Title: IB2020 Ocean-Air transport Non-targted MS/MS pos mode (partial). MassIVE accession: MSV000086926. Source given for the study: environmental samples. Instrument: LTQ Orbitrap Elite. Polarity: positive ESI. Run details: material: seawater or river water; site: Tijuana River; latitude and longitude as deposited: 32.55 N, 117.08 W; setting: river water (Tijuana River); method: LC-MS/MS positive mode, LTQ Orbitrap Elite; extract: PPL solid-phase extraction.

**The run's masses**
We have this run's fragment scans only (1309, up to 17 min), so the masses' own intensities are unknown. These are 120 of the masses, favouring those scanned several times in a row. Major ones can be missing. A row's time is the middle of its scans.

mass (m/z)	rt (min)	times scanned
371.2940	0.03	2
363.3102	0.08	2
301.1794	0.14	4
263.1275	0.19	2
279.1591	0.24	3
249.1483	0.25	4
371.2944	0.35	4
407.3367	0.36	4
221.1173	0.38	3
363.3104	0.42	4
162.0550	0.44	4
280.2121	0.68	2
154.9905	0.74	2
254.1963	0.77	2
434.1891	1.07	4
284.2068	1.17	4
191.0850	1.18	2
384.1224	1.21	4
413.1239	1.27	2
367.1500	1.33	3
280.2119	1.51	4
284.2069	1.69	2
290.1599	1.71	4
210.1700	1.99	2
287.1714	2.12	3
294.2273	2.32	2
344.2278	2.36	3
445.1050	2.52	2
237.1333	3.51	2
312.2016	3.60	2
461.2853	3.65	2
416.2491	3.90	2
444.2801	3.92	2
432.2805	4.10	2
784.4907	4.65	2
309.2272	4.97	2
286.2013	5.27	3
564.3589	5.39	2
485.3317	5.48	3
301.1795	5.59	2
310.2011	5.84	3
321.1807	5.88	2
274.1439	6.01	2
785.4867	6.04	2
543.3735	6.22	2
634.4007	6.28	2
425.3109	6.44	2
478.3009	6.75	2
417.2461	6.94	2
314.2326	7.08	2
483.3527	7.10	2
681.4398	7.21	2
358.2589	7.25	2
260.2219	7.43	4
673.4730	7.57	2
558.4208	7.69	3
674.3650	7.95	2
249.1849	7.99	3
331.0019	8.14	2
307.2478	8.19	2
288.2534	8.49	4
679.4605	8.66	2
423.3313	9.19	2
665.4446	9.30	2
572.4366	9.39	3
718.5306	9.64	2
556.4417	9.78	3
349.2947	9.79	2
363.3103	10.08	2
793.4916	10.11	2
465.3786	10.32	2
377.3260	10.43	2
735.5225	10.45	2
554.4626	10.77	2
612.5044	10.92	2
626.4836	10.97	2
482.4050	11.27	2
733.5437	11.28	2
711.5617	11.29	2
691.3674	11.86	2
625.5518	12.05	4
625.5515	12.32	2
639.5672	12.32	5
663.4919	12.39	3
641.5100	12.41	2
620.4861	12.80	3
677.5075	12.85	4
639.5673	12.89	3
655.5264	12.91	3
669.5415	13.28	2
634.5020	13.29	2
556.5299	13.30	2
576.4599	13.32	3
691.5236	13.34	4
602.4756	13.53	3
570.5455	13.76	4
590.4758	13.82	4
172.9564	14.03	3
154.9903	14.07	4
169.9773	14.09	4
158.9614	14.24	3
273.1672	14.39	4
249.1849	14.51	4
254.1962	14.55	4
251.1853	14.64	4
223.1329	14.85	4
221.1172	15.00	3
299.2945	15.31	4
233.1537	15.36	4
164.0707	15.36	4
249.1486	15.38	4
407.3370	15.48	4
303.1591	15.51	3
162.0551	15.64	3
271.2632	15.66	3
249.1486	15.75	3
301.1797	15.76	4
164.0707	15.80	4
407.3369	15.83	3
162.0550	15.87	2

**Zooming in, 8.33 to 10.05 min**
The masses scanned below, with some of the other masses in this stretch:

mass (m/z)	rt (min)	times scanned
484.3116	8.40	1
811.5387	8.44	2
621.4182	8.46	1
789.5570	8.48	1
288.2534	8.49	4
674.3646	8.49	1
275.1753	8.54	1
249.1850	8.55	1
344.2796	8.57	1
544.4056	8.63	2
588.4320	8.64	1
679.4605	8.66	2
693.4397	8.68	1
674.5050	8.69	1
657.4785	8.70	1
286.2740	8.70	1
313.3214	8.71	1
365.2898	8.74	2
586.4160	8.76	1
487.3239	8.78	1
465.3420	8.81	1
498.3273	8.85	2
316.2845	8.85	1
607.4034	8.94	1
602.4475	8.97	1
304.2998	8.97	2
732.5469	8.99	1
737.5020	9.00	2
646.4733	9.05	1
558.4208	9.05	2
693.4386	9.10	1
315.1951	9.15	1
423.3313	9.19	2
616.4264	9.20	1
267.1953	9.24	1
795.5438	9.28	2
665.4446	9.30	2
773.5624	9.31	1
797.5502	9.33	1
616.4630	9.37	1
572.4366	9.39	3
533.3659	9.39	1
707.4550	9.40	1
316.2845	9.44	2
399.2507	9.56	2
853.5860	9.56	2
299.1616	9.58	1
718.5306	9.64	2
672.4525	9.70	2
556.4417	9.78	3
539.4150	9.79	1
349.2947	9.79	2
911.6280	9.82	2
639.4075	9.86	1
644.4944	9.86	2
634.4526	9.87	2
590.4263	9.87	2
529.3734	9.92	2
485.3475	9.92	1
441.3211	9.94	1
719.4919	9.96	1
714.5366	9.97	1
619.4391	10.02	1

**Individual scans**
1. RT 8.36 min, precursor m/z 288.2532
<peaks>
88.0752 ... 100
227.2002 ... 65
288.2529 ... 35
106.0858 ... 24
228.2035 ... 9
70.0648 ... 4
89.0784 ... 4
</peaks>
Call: Tentatively Lauryl diethanolamide, CCCCCCCCCCCC(=O)N(CCO)CCO or a related isomer (C16H33NO3, [M+H]+). Confidence 0.61. Likely class: Fatty Acyls.
Annotated peaks: 70.0648: C4H8N+; 88.0752: C4H10NO+; 106.0858: C4H12NO2+; 227.2002: C14H27O2+ (C2H7NO lost); 288.2529: precursor

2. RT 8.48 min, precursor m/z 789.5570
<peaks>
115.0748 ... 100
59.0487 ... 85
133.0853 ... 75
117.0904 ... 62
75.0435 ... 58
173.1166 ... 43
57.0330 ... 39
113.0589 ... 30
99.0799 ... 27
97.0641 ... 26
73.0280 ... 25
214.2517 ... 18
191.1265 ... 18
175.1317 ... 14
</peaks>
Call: Best ion formula, uncertain: C39H81O15+. Confidence 0.68.
Annotated peaks: 57.0330: C3H5O+; 59.0487: C3H7O+; 73.0280: C3H5O2+; 75.0435: C3H7O2+; 97.0641: C6H9O+; 99.0799: C6H11O+; 113.0589: C6H9O2+; 115.0748: C6H11O2+; 117.0904: C6H13O2+; 133.0853: C6H13O3+; 173.1166: C9H17O3+; 175.1317: C9H19O3+; 191.1265: C9H19O4+

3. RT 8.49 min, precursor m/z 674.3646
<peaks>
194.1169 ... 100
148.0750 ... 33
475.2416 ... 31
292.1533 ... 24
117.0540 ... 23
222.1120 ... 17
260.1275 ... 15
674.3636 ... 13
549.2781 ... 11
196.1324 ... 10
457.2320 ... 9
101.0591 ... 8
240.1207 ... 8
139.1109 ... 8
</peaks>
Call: Fragments with one fitting formula: 139.1109 C9H15O+, 117.0540 C5H9O3+, 101.0591 C5H9O2+.

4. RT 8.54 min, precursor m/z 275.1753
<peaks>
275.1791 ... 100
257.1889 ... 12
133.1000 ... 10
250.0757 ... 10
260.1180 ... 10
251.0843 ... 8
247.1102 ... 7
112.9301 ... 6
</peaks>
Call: Best ion formula, uncertain: C16H23N2O2+. A better scan would help confirm this.

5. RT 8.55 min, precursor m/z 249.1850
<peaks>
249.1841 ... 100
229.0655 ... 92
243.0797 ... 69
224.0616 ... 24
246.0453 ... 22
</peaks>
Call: The ion is C16H25O2+. A better scan would help confirm this.

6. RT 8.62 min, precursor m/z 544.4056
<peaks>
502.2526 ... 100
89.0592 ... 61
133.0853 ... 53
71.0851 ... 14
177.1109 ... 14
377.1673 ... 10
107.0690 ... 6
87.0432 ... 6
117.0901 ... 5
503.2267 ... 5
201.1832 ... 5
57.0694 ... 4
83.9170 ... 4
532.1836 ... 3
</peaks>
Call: Ion C26H58NO10+, likely [M+NH4]+ of C26H54O10; structure open. Confidence 0.87. Likely class: Organooxygen compounds. A better scan would help confirm this.
Annotated peaks: 57.0694: C4H9+; 71.0851: C5H11+; 87.0432: C4H7O2+; 89.0592: C4H9O2+; 107.0690: C4H11O3+; 117.0901: C6H13O2+; 133.0853: C6H13O3+; 177.1109: C8H17O4+; 201.1832: C12H25O2+
Chance of each structure for C26H54O10 [M+NH4]+: CCCCCCCCOCCOCCOCCOCCOCCOCCOCCOCCOCCO (0.28); none of these (0.72)

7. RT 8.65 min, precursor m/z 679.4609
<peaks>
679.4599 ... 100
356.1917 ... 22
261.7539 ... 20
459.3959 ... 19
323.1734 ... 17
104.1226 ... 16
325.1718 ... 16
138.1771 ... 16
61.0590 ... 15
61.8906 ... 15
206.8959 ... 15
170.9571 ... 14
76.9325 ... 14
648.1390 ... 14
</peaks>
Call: The ion is C33H68NaO12+. Another ion of the same compound would help confirm this. Some main peaks are unassigned, so the spectrum may be mixed.

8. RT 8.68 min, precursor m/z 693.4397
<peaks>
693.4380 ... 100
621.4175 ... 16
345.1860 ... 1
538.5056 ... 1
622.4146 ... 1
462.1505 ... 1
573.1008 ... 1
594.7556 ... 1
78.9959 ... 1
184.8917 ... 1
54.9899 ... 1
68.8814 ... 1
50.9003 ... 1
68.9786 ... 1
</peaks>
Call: Ion C33H66NaO13+, likely [M+Na]+ of C33H66O13; structure open. Another ion of the same compound would help confirm this. Confidence 0.87.
Annotated peaks: 345.1860: C15H30NaO7+; 621.4175: C32H61O11+; 693.4380: precursor

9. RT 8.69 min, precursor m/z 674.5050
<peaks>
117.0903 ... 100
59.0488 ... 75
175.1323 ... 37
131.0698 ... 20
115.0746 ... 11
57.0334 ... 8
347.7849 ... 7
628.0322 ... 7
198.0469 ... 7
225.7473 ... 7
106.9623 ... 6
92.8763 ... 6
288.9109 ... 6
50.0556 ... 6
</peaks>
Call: [M+NH4]+ of C33H68O12, probably PPG (11), CC(O)COC(C)COC(C)COC(C)COC(C)COC(C)COC(C)COC(C)COC(C)COC(C)COC(C)CO. Confidence 0.89. Likely class: Organooxygen compounds.
Annotated peaks: 57.0334: C3H5O+; 59.0488: C3H7O+; 115.0746: C6H11O2+; 117.0903: C6H13O2+; 131.0698: C6H11O3+; 175.1323: C9H19O3+
Chance of each structure for C33H68O12 [M+NH4]+: PPG (11), CC(O)COC(C)COC(C)COC(C)COC(C)COC(C)COC(C)COC(C)COC(C)COC(C)COC(C)CO (0.89); none of these (0.11)

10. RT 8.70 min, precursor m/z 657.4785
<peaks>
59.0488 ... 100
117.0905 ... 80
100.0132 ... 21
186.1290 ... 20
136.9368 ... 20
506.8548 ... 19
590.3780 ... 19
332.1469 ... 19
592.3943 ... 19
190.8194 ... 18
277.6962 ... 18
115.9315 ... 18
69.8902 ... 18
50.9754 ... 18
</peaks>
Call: Best ion formula, uncertain: C33H69O12+. A better scan would help confirm this.

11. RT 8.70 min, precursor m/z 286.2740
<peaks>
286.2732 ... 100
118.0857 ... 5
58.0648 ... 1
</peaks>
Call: Ion C17H36NO2+, likely [M]+ of C17H36NO2; structure open. Confidence 0.83. Likely class: Carboxylic acids and derivatives.
Annotated peaks: 58.0648: C3H8N+; 118.0857: C5H12NO2+; 286.2732: precursor
Chance of each structure for C17H36NO2 [M]+: (2-dodecoxy-2-oxoethyl)-trimethylazanium, CCCCCCCCCCCCOC(=O)C[N+](C)(C)C (0.29); dodecyl-(2-methoxy-2-oxoethyl)-dimethylazanium, CCCCCCCCCCCC[N+](C)(C)CC(=O)OC (0.05); none of these (0.66)

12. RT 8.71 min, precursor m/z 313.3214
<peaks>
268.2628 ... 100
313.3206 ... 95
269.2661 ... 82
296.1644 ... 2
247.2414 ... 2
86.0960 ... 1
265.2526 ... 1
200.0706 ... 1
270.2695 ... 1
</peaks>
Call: Best ion formula, uncertain: C19H41N2O+. Confidence 0.69.
Annotated peaks: 268.2628: C17H34NO+ (C2H7N lost); 313.3206: precursor
Chance of each structure for C19H40N2O [M+H]+: N-[3-(dimethylamino)propyl]tetradecanamide, CCCCCCCCCCCCCC(=O)NCCCN(C)C (0.20); N-[2-(dimethylamino)ethyl]pentadecanamide, CCCCCCCCCCCCCCC(=O)NCCN(C)C (0.10); none of these (0.70)

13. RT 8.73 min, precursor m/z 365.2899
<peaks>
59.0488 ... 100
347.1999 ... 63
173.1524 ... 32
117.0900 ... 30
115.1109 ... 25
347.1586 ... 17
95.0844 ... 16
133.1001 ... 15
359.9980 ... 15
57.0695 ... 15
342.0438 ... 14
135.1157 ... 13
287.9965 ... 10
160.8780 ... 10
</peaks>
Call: Ion C19H41O6+, likely [M+H]+ of C19H40O6; structure open. Confidence 0.75. Likely class: Organooxygen compounds.
Annotated peaks: 57.0695: C4H9+; 59.0488: C3H7O+; 95.0844: C7H11+; 115.1109: C7H15O+; 117.0900: C6H13O2+; 133.1001: C10H13+; 135.1157: C10H15+; 173.1524: C10H21O2+
Chance of each structure for C19H40O6 [M+H]+: 5,8,11,14-tetramethyl-4,7,10,13,16-pentaoxaicosan-2-ol, CCCCOCC(C)OCC(C)OCC(C)OCC(C)OCC(C)O (0.31); CCCCOC(C)COC(C)COC(C)COC(C)COC(C)CO (0.18); CC(C)COC(C)COC(C)COC(C)COC(C)COC(C)CO (0.09); none of these (0.42)

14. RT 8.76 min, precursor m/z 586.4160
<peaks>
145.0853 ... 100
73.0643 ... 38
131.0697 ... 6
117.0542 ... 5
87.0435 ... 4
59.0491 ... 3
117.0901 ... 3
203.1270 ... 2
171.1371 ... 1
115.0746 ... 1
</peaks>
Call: Ion C28H60NO11+, likely [M+NH4]+ of C28H56O11; structure open. Confidence 0.76.
Annotated peaks: 73.0643: C4H9O+; 117.0542: C5H9O3+; 131.0697: C6H11O3+; 145.0853: C7H13O3+

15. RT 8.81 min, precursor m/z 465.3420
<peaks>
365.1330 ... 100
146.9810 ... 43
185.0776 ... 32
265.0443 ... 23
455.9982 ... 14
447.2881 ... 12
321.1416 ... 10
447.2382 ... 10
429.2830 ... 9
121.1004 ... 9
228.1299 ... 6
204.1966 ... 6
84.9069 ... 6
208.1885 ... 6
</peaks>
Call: Best ion formula, uncertain: C24H49O8+. A better scan would help confirm this.

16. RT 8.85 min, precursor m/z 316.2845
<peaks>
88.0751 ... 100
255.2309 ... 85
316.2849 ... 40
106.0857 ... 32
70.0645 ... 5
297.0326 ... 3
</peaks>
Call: Ion C18H38NO3+, likely [M+H]+ of C18H37NO3; structure open. Confidence 0.97. Likely class: Fatty Acyls.
Annotated peaks: 70.0645: C4H8N+; 88.0751: C4H10NO+; 106.0857: C4H12NO2+; 255.2309: C16H31O2+ (C2H7NO lost); 316.2849: precursor

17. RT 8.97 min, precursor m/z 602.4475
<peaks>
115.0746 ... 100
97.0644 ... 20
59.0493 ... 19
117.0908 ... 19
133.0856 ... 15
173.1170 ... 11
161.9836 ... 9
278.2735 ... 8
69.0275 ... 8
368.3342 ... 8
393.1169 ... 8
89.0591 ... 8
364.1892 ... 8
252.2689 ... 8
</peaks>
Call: Best ion formula, uncertain: C29H64NO11+. A better scan would help confirm this. Confidence 0.70.
Annotated peaks: 59.0493: C3H7O+; 89.0591: C4H9O2+; 97.0644: C6H9O+; 115.0746: C6H11O2+; 117.0908: C6H13O2+; 133.0856: C6H13O3+; 173.1170: C9H17O3+

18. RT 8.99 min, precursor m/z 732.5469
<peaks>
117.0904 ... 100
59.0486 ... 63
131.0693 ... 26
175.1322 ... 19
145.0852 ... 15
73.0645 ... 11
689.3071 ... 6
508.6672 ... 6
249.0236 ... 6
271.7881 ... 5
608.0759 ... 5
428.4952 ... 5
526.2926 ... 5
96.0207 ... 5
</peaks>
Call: Best ion formula, uncertain: C36H78NO13+. Confidence 0.59.
Annotated peaks: 59.0486: C3H7O+; 73.0645: C4H9O+; 117.0904: C6H13O2+; 131.0693: C6H11O3+; 145.0852: C7H13O3+; 175.1322: C9H19O3+; 249.0236: C8H9O9+

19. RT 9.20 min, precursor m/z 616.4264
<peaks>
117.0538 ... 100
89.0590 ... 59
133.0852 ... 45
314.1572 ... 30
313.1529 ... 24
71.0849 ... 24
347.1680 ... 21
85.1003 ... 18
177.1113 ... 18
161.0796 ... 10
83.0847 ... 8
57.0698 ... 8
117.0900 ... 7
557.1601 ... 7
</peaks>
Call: Best ion formula, uncertain: C29H62NO12+. Confidence 0.79. Likely class: Carboxylic acids and derivatives.
Annotated peaks: 57.0698: C4H9+; 71.0849: C5H11+; 83.0847: C6H11+; 85.1003: C6H13+; 89.0590: C4H9O2+; 117.0538: C5H9O3+; 117.0900: C6H13O2+; 133.0852: C6H13O3+; 161.0796: C7H13O4+; 177.1113: C8H17O4+

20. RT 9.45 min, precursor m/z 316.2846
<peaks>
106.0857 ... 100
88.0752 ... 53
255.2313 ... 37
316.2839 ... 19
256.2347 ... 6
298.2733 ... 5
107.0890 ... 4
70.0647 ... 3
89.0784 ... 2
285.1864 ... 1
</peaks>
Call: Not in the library, but it fragments like Lauryl diethanolamide (CCCCCCCCCCCC(=O)N(CCO)CCO) offset by +28.0313 = +C2H4. (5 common, 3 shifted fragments) So [M+H]+ of C18H37NO3. Reads as C2H4 more (chain two carbons longer, or two methyls). The scaffold is a hypothesis.
Annotated peaks: 70.0647: C4H8N+; 88.0752: C4H10NO+; 106.0857: C4H12NO2+; 255.2313: C16H31O2+ (C2H7NO lost); 298.2733: C18H36NO2+ (H2O lost); 316.2839: precursor

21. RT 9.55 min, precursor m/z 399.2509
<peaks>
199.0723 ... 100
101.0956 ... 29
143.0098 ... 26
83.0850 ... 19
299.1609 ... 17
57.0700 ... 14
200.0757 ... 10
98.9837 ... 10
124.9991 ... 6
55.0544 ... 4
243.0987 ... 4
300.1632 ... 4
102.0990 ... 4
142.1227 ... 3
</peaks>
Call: Neutral formula C18H39O7P ([M+H]+); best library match Tri(butoxyethyl)phosphate, SMILES CCCCOCCOP(=O)(OCCOCCCC)OCCOCCCC. Compound class: Organic phosphoric acids and derivatives.
Annotated peaks: 57.0700: C4H9+; 83.0850: C6H11+; 98.9837: H4O4P+; 101.0956: C6H13O+; 124.9991: C2H6O4P+; 143.0098: C2H8O5P+; 199.0723: C6H16O5P+; 243.0987: C8H20O6P+; 299.1609: C12H28O6P+

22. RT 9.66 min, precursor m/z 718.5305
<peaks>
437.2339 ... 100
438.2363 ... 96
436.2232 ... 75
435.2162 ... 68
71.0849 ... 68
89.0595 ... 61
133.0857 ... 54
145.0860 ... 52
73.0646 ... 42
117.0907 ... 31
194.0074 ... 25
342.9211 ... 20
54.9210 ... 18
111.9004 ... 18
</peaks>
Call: Best ion formula, uncertain: C35H76NO13+.

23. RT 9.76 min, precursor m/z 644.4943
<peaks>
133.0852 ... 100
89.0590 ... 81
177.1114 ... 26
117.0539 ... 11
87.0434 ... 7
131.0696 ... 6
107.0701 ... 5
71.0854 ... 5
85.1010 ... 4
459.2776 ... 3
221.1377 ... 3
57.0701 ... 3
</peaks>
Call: Level 3: related to the [M+NH4]+ ion of Polidocanol, CCCCCCCCCCCCOCCOCCOCCOCCOCCOCCOCCOCCOCCO, with +C2H4O (+44.0262 Da). 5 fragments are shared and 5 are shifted. Ion C32H70NO11+, neutral C32H66O11. The formula is firmer than the structure.
Annotated peaks: 57.0701: C4H9+; 71.0854: C5H11+; 85.1010: C6H13+; 87.0434: C4H7O2+; 89.0590: C4H9O2+; 107.0701: C4H11O3+; 131.0696: C6H11O3+; 133.0852: C6H13O3+; 177.1114: C8H17O4+; 221.1377: C10H21O5+; 459.2776: C20H43O11+

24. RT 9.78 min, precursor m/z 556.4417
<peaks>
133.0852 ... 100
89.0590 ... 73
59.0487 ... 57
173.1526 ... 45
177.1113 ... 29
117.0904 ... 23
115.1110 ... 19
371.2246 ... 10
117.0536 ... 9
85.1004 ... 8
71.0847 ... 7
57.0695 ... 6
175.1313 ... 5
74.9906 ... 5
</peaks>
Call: Ion C28H62NO9+, likely [M+NH4]+ of C28H58O9; structure open. Confidence 0.92.
Annotated peaks: 57.0695: C4H9+; 59.0487: C3H7O+; 71.0847: C5H11+; 85.1004: C6H13+; 89.0590: C4H9O2+; 115.1110: C7H15O+; 117.0536: C5H9O3+; 117.0904: C6H13O2+; 133.0852: C6H13O3+; 173.1526: C10H21O2+; 175.1313: C9H19O3+; 177.1113: C8H17O4+
Chance of each structure for C28H58O9 [M+NH4]+: CCCCOCC(C)OCC(C)OCC(C)OCC(C)OCC(C)OCC(C)OCC(C)OCC(C)O (0.49); CCCCOC(C)COC(C)COC(C)COC(C)COC(C)COC(C)COC(C)COC(C)CO (0.08); none of these (0.43)

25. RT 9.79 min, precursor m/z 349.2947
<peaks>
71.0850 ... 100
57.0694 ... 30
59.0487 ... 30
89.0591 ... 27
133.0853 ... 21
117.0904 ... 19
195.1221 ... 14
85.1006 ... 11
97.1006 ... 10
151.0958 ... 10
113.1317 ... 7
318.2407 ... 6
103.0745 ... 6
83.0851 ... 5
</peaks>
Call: Ion C19H41O5+, likely [M+H]+ of C19H40O5; structure open. Confidence 0.97. Likely class: Organooxygen compounds.
Annotated peaks: 57.0694: C4H9+; 59.0487: C3H7O+; 71.0850: C5H11+; 83.0851: C6H11+; 85.1006: C6H13+; 97.1006: C7H13+; 103.0745: C5H11O2+; 113.1317: C8H17+; 117.0904: C6H13O2+; 151.0958: C6H15O4+; 195.1221: C8H19O5+

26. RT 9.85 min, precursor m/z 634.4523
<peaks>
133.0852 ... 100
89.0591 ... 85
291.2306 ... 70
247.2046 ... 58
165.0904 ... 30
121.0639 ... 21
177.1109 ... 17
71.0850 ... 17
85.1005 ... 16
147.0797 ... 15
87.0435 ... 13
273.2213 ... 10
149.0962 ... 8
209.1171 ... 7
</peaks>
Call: Neutral formula C33H60O10 ([M+NH4]+); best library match Nonoxynol-9, SMILES CCCCCCCCCc1ccc(OCCOCCOCCOCCOCCOCCOCCOCCOCCO)cc1. No standard was run, so an isomer is possible. Belongs to Phenol ethers.
Annotated peaks: 71.0850: C5H11+ (*CCCCC); 85.1005: C6H13+ (*CCCCCC); 87.0435: C4H7O2+; 89.0591: C4H9O2+ (*CCOCCO); 121.0639: C8H9O+; 133.0852: C6H13O3+ (*CCOCCOCCO); 147.0797: C10H11O+; 149.0962: C10H13O+; 165.0904: C10H13O2+; 177.1109: C8H17O4+ (*CCOCCOCCOCCO); 209.1171: C12H17O3+; 247.2046: C17H27O+ (*CCOc1ccc(CCCCCCCCC)cc1); 291.2306: C19H31O2+ (*CCOCCOc1ccc(CCCCCCCCC)cc1)

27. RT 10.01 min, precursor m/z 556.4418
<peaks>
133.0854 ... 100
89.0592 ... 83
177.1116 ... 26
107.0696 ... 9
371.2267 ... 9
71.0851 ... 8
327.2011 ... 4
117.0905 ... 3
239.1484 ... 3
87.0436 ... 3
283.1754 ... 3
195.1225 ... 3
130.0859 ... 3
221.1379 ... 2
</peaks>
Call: Tentatively Octaethylene glycol monododecyl ether, CCCCCCCCCCCCOCCOCCOCCOCCOCCOCCOCCOCCO or a related isomer (C28H58O9, [M+NH4]+). Confidence 0.56. Likely class: Organooxygen compounds.
Annotated peaks: 71.0851: C5H11+; 89.0592: C4H9O2+; 107.0696: C4H11O3+; 133.0854: C6H13O3+; 177.1116: C8H17O4+; 371.2267: C16H35O9+

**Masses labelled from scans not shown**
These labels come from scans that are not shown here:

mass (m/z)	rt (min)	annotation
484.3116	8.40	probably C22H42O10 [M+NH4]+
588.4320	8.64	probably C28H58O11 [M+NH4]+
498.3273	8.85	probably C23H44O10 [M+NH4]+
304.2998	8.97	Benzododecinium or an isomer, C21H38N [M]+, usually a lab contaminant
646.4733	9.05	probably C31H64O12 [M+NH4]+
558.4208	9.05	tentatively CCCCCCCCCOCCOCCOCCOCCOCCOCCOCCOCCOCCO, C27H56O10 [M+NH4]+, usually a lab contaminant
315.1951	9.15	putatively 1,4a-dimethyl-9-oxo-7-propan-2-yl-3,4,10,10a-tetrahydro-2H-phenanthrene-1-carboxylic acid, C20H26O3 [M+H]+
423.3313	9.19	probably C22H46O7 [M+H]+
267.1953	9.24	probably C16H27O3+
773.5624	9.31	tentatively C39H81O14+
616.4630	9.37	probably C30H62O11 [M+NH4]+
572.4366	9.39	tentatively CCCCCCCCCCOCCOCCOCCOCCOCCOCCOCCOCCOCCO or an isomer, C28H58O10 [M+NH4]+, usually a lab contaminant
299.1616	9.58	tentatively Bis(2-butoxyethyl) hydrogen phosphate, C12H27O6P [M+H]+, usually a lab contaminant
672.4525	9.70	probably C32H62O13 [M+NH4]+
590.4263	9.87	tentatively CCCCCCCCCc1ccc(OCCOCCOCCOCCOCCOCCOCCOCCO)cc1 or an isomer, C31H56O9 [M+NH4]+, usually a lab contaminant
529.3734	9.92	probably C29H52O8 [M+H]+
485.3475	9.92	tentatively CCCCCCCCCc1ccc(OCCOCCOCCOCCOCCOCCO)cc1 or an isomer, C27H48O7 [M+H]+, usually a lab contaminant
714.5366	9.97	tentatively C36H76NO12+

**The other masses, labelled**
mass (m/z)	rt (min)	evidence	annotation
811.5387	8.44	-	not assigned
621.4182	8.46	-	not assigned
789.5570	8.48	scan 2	tentatively C39H81O15+
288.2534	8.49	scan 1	tentatively Lauryl diethanolamide or an isomer, C16H33NO3 [M+H]+, usually a lab contaminant
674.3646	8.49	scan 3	not assigned
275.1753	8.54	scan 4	tentatively C16H23N2O2+
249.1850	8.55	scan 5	probably C16H25O2+
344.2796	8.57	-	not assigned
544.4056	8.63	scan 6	probably C26H54O10 [M+NH4]+
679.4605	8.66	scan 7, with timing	probably [M+Na]+ of the molecule that gives 674.5050 (likely PPG (11)), usually a lab contaminant
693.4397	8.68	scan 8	probably C33H66O13 [M+Na]+
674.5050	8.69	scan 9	likely PPG (11), C33H68O12 [M+NH4]+, usually a lab contaminant
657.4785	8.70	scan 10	tentatively C33H69O12+
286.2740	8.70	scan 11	probably C17H36NO2 [M]+
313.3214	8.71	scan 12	tentatively C19H41N2O+
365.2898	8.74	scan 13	probably C19H40O6 [M+H]+
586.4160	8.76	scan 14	probably C28H56O11 [M+NH4]+
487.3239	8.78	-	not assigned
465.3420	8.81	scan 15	tentatively C24H49O8+
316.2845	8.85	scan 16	probably C18H37NO3 [M+H]+
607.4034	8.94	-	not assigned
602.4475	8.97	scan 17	tentatively C29H64NO11+
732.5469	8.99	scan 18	tentatively C36H78NO13+
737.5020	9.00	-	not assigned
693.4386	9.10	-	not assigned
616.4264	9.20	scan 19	tentatively C29H62NO12+
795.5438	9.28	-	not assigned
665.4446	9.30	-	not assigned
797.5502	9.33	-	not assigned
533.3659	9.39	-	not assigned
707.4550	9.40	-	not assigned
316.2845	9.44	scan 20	probably C18H37NO3 [M+H]+
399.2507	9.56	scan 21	putatively Tri(butoxyethyl)phosphate, C18H39O7P [M+H]+, usually a lab contaminant
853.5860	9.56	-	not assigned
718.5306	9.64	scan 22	tentatively C35H76NO13+
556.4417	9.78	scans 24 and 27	tentatively Octaethylene glycol monododecyl ether or an isomer, C28H58O9 [M+NH4]+, usually a lab contaminant
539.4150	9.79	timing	probably [M+H]+ of the molecule that gives 556.4417 (tentatively Octaethylene glycol monododecyl ether or an isomer), usually a lab contaminant
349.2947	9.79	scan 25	probably C19H40O5 [M+H]+
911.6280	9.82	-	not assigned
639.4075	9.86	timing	probably [M+Na]+ of the molecule that gives 634.4526 (putatively Nonoxynol-9), usually a lab contaminant
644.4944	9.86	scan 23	probably C32H66O11 [M+NH4]+
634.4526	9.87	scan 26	putatively Nonoxynol-9, C33H60O10 [M+NH4]+, usually a lab contaminant
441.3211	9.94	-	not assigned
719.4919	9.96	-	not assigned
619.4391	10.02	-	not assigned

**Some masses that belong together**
- At 8.69 min, 2 masses probably come from one molecule, likely PPG (11) (C33H68O12), usually a lab contaminant: 674.5050 [M+NH4]+ and 679.4605 [M+Na]+.
- At 9.78 min, 2 masses probably come from one molecule, tentatively Octaethylene glycol monododecyl ether or an isomer (C28H58O9), usually a lab contaminant: 556.4417 [M+NH4]+ and 539.4150 [M+H]+.
- At 9.87 min, 2 masses probably come from one molecule, putatively Nonoxynol-9 (C33H60O10), usually a lab contaminant: 634.4526 [M+NH4]+ and 639.4075 [M+Na]+.